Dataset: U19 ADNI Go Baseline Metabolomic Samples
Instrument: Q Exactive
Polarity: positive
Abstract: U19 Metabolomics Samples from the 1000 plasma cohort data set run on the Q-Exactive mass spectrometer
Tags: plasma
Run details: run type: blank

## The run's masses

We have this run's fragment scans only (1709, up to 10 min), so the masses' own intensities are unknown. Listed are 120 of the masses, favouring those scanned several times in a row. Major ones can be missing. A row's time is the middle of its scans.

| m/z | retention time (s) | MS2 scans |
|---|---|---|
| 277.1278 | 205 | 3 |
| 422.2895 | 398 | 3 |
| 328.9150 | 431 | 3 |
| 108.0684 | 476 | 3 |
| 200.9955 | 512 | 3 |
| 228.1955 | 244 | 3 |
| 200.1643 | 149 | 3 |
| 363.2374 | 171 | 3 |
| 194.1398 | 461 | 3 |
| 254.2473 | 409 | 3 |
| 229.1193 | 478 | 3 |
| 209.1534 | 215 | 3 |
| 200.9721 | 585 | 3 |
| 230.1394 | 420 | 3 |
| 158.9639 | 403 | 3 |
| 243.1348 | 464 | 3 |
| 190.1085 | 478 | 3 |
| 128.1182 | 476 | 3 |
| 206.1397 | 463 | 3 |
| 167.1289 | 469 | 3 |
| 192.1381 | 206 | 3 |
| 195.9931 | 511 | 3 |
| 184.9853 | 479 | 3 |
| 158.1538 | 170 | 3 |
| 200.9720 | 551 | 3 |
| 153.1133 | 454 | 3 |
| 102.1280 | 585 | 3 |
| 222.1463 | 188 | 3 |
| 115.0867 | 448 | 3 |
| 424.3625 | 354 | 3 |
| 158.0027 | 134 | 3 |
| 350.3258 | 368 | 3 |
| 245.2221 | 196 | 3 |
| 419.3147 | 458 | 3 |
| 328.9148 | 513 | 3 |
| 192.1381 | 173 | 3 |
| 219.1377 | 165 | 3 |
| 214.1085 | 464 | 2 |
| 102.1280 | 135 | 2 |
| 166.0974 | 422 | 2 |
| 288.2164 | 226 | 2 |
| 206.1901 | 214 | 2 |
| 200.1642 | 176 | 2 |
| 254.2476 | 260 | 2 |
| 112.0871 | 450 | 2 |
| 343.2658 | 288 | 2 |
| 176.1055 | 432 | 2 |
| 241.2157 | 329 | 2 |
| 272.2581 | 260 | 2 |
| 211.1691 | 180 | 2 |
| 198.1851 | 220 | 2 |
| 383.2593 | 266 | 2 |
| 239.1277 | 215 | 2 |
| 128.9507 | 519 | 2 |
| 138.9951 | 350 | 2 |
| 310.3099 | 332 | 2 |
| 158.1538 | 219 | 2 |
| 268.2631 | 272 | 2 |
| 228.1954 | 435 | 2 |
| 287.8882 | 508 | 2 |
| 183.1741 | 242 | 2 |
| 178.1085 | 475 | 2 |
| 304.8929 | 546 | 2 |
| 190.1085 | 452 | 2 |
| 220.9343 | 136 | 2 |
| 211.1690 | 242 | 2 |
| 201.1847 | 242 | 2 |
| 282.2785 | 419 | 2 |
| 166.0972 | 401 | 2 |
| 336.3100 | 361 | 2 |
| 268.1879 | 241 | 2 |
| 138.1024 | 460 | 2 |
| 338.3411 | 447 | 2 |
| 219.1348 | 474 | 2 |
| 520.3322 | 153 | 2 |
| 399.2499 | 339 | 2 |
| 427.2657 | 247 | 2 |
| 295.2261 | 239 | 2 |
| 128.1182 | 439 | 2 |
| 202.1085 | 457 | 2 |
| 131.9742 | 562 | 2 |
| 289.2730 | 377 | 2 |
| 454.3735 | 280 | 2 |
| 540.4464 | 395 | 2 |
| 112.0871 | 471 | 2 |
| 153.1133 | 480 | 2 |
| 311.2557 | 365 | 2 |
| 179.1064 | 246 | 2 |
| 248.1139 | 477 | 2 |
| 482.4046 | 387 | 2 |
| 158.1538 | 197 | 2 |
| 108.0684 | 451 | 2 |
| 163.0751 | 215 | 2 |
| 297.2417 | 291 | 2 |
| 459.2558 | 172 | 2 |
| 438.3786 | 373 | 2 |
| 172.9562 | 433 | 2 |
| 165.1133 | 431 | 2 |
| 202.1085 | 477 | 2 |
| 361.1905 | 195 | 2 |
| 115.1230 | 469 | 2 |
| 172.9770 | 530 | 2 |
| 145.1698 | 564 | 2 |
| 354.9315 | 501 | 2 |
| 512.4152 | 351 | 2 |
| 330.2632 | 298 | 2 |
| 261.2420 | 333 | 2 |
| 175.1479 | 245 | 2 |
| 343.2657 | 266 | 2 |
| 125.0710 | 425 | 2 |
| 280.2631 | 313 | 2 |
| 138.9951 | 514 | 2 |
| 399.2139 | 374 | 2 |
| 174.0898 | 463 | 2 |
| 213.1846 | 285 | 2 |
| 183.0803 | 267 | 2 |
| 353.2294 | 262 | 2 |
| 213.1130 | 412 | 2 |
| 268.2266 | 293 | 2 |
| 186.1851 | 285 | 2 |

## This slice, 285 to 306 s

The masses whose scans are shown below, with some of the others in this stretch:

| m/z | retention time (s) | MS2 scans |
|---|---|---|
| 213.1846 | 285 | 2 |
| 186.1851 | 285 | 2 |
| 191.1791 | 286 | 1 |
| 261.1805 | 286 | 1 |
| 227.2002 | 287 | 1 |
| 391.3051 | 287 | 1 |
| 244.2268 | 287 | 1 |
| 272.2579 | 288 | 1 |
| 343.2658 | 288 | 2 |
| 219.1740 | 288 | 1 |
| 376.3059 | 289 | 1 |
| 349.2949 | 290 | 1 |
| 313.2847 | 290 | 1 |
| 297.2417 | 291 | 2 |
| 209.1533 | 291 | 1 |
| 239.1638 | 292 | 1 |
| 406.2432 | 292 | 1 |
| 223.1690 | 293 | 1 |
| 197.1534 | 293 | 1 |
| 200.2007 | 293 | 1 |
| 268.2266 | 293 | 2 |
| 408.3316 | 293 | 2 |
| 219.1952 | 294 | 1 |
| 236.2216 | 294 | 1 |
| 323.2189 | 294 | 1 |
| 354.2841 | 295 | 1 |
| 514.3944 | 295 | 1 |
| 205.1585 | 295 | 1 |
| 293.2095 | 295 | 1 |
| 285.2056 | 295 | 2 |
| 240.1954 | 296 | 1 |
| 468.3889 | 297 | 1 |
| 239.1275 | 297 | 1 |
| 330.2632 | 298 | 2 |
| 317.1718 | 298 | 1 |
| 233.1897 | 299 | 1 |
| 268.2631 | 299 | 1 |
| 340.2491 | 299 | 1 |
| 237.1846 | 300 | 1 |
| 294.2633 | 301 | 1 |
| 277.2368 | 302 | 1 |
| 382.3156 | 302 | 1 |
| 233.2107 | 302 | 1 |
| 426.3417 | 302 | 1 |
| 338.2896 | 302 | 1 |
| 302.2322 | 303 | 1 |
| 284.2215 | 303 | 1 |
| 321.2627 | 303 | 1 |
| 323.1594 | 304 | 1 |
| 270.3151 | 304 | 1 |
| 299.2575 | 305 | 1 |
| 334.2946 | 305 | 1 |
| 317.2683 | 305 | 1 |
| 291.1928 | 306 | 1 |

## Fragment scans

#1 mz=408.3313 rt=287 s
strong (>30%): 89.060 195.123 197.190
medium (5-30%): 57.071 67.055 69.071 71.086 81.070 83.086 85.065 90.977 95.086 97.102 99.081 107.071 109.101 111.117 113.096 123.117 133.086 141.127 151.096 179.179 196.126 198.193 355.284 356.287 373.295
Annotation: Precursor loses H2O + NH3 to 373.295. C21H46NO6+; most likely C21H42O6 as [M+NH4]+. No structure assigned. This scan alone may not settle the call. (p = 0.90)

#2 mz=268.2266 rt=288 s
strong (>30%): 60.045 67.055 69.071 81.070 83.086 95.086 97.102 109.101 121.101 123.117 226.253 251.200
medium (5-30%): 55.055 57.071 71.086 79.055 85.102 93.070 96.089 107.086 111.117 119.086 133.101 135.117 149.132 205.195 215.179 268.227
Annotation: Ion formula C16H30NO2+; adduct and structure open. (p = 0.99)

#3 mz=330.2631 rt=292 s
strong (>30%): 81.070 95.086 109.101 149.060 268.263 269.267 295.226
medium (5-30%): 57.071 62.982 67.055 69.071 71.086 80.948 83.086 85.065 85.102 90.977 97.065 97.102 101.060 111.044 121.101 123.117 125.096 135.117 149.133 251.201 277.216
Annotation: Ion formula C18H36NO4+; adduct and structure open. (p = 1.00)

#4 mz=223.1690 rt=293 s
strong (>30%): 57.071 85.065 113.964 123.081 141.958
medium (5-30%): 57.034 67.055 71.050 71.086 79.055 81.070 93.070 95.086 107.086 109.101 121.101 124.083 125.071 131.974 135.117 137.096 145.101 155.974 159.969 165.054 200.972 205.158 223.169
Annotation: Ion formula C14H23O2+; adduct and structure open. (p = 1.00)

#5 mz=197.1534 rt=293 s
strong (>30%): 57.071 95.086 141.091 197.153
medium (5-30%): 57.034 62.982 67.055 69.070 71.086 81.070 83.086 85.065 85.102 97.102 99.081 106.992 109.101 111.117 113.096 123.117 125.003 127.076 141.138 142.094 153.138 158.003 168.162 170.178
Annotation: Ion formula C12H21O2+; adduct and structure open. (p = 1.00)

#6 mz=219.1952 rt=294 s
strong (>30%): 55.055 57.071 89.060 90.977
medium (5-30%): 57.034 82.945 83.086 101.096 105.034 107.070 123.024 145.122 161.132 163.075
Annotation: Tentatively 1-[2-(2-butoxyethoxy)ethoxy]butane, CCCCOCCOCCOCCCC (C12H26O3, [M+H]+). (p = 0.68). Class: Organooxygen compounds.
Chance of each structure for C12H26O3 [M+H]+:
- 1-[2-(2-butoxyethoxy)ethoxy]butane, CCCCOCCOCCOCCCC, p=0.68
- something else, p=0.32

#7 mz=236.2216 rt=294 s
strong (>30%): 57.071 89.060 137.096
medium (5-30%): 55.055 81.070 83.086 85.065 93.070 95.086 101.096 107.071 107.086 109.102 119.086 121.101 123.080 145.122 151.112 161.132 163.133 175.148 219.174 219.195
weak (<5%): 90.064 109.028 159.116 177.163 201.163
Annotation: Comes out with scan 6, and the two masses fit one molecule, C12H26O3, as [M+H]+ there and [M+NH4]+ here. Precursor loses NH3 to 219.195. [M+NH4]+ of C12H26O3, probably 1-[2-(2-butoxyethoxy)ethoxy]butane, CCCCOCCOCCOCCCC. (p = 0.73). Class: Organooxygen compounds.
Chance of each structure for C12H26O3 [M+NH4]+:
- 1-[2-(2-butoxyethoxy)ethoxy]butane, CCCCOCCOCCOCCCC, p=0.73
- something else, p=0.27

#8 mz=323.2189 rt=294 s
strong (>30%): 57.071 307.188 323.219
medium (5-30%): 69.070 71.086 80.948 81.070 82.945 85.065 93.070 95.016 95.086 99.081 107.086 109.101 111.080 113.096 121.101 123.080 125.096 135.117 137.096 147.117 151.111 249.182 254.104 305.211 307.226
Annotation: Fragments with one fitting formula: 109.101 C8H13+, 95.086 C7H11+, 85.065 C5H9O+, 81.070 C6H9+, 69.070 C5H9+. Formula: undetermined. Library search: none.

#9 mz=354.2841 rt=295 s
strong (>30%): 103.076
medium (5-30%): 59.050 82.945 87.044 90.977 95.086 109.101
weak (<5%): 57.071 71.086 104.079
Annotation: C17H40NO6+; most likely C17H36O6 as [M+NH4]+. No structure assigned. (p = 0.81). Class: Organooxygen compounds.
Chance of each structure for C17H36O6 [M+NH4]+:
- CCCCCCOCCOCCOCCOCCOCCOC, p=0.15
- something else, p=0.85

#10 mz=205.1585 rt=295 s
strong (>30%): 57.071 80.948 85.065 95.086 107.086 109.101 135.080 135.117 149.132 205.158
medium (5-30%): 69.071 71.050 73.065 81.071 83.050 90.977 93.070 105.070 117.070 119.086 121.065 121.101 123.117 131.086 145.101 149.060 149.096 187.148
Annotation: Precursor loses H2O to 187.148, C4H8 to 149.096. Ion formula C14H21O+; adduct and structure open. (p = 0.92)

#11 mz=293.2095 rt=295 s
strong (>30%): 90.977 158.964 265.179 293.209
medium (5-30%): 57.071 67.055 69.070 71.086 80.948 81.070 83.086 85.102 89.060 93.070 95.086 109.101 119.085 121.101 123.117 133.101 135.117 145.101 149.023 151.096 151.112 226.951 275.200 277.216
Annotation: Precursor loses C2H4 to 265.179. Fragments with one fitting formula: 119.085 C9H11+, 95.086 C7H11+, 89.060 C4H9O2+, 81.070 C6H9+, 71.086 C5H11+. Commonly read as 89.060 (polyethylene glycol unit), though other structures fit. Formula: undetermined. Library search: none.

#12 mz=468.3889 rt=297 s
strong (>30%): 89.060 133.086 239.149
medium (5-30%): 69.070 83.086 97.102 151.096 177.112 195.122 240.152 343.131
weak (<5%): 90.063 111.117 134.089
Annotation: C24H54NO7+; most likely C24H50O7 as [M+NH4]+. No structure assigned. (p = 0.88).
Chance of each structure for C24H50O7 [M+NH4]+:
- OCCCCCCCCCCCCCCOCCOCCOCCOCCOCCO (in silico), p=0.08
- CCCCCCCCCCCCC(O)COCCOCCOCCOCCOCCO, p=0.06
- Hexaethylene glycol monododecyl ether, CCCCCCCCCCCCOCCOCCOCCOCCOCCOCCO, p=0.04
- something else, p=0.82

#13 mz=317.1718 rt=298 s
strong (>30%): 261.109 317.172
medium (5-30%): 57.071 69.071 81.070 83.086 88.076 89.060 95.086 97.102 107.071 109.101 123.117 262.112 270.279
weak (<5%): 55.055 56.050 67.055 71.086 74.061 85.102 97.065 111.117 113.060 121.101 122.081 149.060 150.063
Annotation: Precursor loses C4H8 to 261.109. C17H26NaO4+; most likely C17H26O4 as [M+Na]+. No structure assigned. (p = 0.81)

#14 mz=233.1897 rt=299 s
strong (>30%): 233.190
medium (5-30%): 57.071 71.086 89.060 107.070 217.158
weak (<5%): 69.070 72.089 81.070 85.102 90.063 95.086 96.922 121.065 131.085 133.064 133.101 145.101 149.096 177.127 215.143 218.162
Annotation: Ion formula C16H25O+; adduct and structure open. (p = 0.99)

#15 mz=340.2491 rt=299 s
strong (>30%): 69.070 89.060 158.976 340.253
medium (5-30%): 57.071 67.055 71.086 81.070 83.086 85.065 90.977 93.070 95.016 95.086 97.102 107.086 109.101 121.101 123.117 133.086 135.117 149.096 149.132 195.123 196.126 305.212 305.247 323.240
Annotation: Fragments with one fitting formula: 109.101 C8H13+, 95.086 C7H11+, 89.060 C4H9O2+, 71.086 C5H11+, 69.070 C5H9+. Commonly read as 89.060 (polyethylene glycol unit), though other structures fit. Formula: undetermined. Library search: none.

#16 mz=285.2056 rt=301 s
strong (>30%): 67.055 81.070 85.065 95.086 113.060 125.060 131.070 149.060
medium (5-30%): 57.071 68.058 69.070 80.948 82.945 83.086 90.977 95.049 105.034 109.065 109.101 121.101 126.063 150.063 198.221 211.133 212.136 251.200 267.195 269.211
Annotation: C16H29O4+; most likely C16H28O4 as [M+H]+. No structure assigned. (p = 0.85)

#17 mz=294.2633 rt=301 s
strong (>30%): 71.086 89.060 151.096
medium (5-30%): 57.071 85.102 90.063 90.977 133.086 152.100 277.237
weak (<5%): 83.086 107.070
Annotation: C15H36NO4+; most likely C15H32O4 as [M+NH4]+. No structure assigned. (p = 0.99). Class: Organooxygen compounds.
Chance of each structure for C15H32O4 [M+NH4]+:
- 2-[2-(2-nonoxyethoxy)ethoxy]ethanol, CCCCCCCCCOCCOCCOCCO, p=0.49
- 2-[2-[2-(7-methyloctoxy)ethoxy]ethoxy]ethanol, CC(C)CCCCCCOCCOCCOCCO, p=0.04
- 2-[2-[2-(6-methyloctoxy)ethoxy]ethoxy]ethanol, CCC(C)CCCCCOCCOCCOCCO, p=0.04
- something else, p=0.43

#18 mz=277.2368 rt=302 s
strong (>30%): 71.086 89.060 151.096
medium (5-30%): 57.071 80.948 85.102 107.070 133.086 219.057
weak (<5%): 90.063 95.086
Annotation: Elutes with scan 17, and the two masses fit one molecule, C15H32O4, as [M+NH4]+ there and [M+H]+ here. Tentatively 2-[2-(2-nonoxyethoxy)ethoxy]ethanol, CCCCCCCCCOCCOCCOCCO (C15H32O4, [M+H]+). (p = 0.62). Class: Organooxygen compounds.
Chance of each structure for C15H32O4 [M+H]+:
- 2-[2-(2-nonoxyethoxy)ethoxy]ethanol, CCCCCCCCCOCCOCCOCCO, p=0.62
- something else, p=0.38

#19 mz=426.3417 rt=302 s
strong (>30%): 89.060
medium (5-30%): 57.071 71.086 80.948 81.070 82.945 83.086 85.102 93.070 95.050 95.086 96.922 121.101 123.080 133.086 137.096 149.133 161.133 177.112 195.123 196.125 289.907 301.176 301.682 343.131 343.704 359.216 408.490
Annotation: [M+NH4]+ of C21H44O7; a weak lead is CCCCCCCCCOCCOCCOCCOCCOCCOCCO or something close to it. (p = 0.51). Class: Organooxygen compounds. This scan alone may not settle the call.
Chance of each structure for C21H44O7 [M+NH4]+:
- CCCCCCCCCOCCOCCOCCOCCOCCOCCO, p=0.33
- CC(C)CCCCCCOCCOCCOCCOCCOCCOCCO (in silico), p=0.03
- something else, p=0.64

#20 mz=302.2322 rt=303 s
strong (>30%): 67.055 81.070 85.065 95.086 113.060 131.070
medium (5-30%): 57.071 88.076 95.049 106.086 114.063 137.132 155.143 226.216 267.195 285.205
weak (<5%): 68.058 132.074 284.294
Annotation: Ion formula C16H32NO4+; adduct and structure open. (p = 1.00)

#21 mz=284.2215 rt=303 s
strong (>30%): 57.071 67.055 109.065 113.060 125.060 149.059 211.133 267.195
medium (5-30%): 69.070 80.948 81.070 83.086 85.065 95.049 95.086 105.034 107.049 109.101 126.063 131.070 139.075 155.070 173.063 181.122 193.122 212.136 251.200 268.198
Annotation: C16H30NO3+; most likely C16H26O3 as [M+NH4]+. No structure assigned. (p = 0.97)

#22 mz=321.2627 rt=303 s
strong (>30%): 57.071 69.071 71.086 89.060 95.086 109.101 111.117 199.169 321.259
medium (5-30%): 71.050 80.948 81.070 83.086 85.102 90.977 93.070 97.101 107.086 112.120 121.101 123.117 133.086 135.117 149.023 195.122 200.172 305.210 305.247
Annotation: Ion formula C17H37O5+; adduct and structure open. Another ion of the same compound would help confirm this. (p = 0.93)

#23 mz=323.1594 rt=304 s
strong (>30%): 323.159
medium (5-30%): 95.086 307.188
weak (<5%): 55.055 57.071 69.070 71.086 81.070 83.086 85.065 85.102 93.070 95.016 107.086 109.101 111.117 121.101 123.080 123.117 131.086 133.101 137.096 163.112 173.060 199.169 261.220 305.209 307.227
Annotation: Ion formula probably C16H23N2O5+. This spectrum alone may not be enough to confirm it. (p = 0.66)

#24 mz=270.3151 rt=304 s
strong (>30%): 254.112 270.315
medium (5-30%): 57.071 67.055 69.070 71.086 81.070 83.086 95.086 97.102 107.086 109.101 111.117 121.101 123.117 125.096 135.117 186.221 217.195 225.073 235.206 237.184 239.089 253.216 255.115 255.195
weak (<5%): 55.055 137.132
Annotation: Ion formula probably C18H40N+.

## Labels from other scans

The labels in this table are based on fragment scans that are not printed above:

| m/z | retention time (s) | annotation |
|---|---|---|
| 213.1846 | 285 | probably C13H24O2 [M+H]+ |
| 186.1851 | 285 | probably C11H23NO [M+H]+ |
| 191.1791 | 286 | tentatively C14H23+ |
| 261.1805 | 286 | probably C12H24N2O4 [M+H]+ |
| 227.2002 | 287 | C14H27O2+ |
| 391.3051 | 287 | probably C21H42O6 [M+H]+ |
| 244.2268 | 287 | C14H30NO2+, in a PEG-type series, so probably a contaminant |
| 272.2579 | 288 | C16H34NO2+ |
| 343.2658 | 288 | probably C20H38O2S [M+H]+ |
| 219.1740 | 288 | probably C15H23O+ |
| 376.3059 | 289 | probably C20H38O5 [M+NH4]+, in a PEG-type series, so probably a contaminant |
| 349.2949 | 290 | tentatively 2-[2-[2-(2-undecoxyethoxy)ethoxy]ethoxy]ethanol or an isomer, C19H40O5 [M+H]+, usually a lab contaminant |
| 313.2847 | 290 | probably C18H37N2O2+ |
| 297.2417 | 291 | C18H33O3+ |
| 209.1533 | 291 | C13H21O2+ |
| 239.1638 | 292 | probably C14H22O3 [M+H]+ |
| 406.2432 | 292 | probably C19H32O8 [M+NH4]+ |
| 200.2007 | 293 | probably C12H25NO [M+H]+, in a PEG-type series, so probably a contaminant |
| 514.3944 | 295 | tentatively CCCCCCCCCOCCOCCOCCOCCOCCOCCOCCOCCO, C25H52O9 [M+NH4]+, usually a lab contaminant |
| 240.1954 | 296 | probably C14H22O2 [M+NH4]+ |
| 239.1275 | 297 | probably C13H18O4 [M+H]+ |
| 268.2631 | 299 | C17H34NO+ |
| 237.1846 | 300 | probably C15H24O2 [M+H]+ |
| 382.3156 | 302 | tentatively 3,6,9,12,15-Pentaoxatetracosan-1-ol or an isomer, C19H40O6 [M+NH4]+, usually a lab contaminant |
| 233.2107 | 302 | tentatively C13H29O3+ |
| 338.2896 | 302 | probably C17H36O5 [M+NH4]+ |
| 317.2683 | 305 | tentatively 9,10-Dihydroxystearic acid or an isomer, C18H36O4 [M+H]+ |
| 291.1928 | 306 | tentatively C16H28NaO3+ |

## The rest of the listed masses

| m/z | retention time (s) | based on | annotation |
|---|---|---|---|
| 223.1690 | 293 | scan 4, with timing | probably [M+H]+ of the molecule that gives 240.1954 (C14H22O2) |
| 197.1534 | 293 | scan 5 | C12H21O2+ |
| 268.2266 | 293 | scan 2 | C16H30NO2+ |
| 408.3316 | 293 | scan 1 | probably C21H42O6 [M+NH4]+ |
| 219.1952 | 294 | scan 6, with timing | probably [M+H]+ of the molecule that gives 236.2216 (likely 1-[2-(2-butoxyethoxy)ethoxy]butane), usually a lab contaminant |
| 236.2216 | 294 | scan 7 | likely 1-[2-(2-butoxyethoxy)ethoxy]butane, C12H26O3 [M+NH4]+, usually a lab contaminant |
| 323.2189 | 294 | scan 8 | unlabelled |
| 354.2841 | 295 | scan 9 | probably C17H36O6 [M+NH4]+ |
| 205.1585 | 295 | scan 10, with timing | probably [M+H-H2O]+ of the molecule that gives 240.1954 (C14H22O2) |
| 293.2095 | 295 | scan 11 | unlabelled |
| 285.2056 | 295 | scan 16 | probably C16H28O4 [M+H]+ |
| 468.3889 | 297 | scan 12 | probably C24H50O7 [M+NH4]+ |
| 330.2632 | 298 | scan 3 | C18H36NO4+ |
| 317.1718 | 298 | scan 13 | probably C17H26O4 [M+Na]+ |
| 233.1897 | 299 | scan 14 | C16H25O+ |
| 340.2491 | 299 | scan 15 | unlabelled |
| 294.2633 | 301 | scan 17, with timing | probably [M+NH4]+ of the molecule that gives 277.2368 (tentatively 2-[2-(2-nonoxyethoxy)ethoxy]ethanol), usually a lab contaminant |
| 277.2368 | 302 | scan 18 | tentatively 2-[2-(2-nonoxyethoxy)ethoxy]ethanol, C15H32O4 [M+H]+, usually a lab contaminant |
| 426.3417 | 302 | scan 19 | tentatively CCCCCCCCCOCCOCCOCCOCCOCCOCCO or an isomer, C21H44O7 [M+NH4]+, usually a lab contaminant |
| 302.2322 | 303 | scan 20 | C16H32NO4+ |
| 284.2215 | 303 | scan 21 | probably C16H26O3 [M+NH4]+ |
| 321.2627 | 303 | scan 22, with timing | probably [M+H]+ of the molecule that gives 338.2896 (C17H36O5) |
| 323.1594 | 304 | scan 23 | tentatively C16H23N2O5+ |
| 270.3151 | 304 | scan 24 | tentatively C18H40N+ |
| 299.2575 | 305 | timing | probably [M+H-H2O]+ of the molecule that gives 317.2683 (tentatively 9,10-Dihydroxystearic acid or an isomer) |
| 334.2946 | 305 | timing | probably [M+NH4]+ of the molecule that gives 317.2683 (tentatively 9,10-Dihydroxystearic acid or an isomer) |

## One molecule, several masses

- At 294 s, 2 masses probably come from one molecule, likely 1-[2-(2-butoxyethoxy)ethoxy]butane (C12H26O3), usually a lab contaminant: 236.2216 [M+NH4]+ and 219.1952 [M+H]+.
- At 296 s, 3 masses probably come from one molecule, C14H22O2: 240.1954 [M+NH4]+, 223.1690 [M+H]+ and 205.1585 [M+H-H2O]+.
- At 302 s, 2 masses probably come from one molecule, tentatively 2-[2-(2-nonoxyethoxy)ethoxy]ethanol (C15H32O4), usually a lab contaminant: 277.2368 [M+H]+ and 294.2633 [M+NH4]+.
- At 302 s, 2 masses probably come from one molecule, C17H36O5: 338.2896 [M+NH4]+ and 321.2627 [M+H]+.
- At 305 s, 3 masses probably come from one molecule, tentatively 9,10-Dihydroxystearic acid or an isomer (C18H36O4): 317.2683 [M+H]+, 334.2946 [M+NH4]+ and 299.2575 [M+H-H2O]+.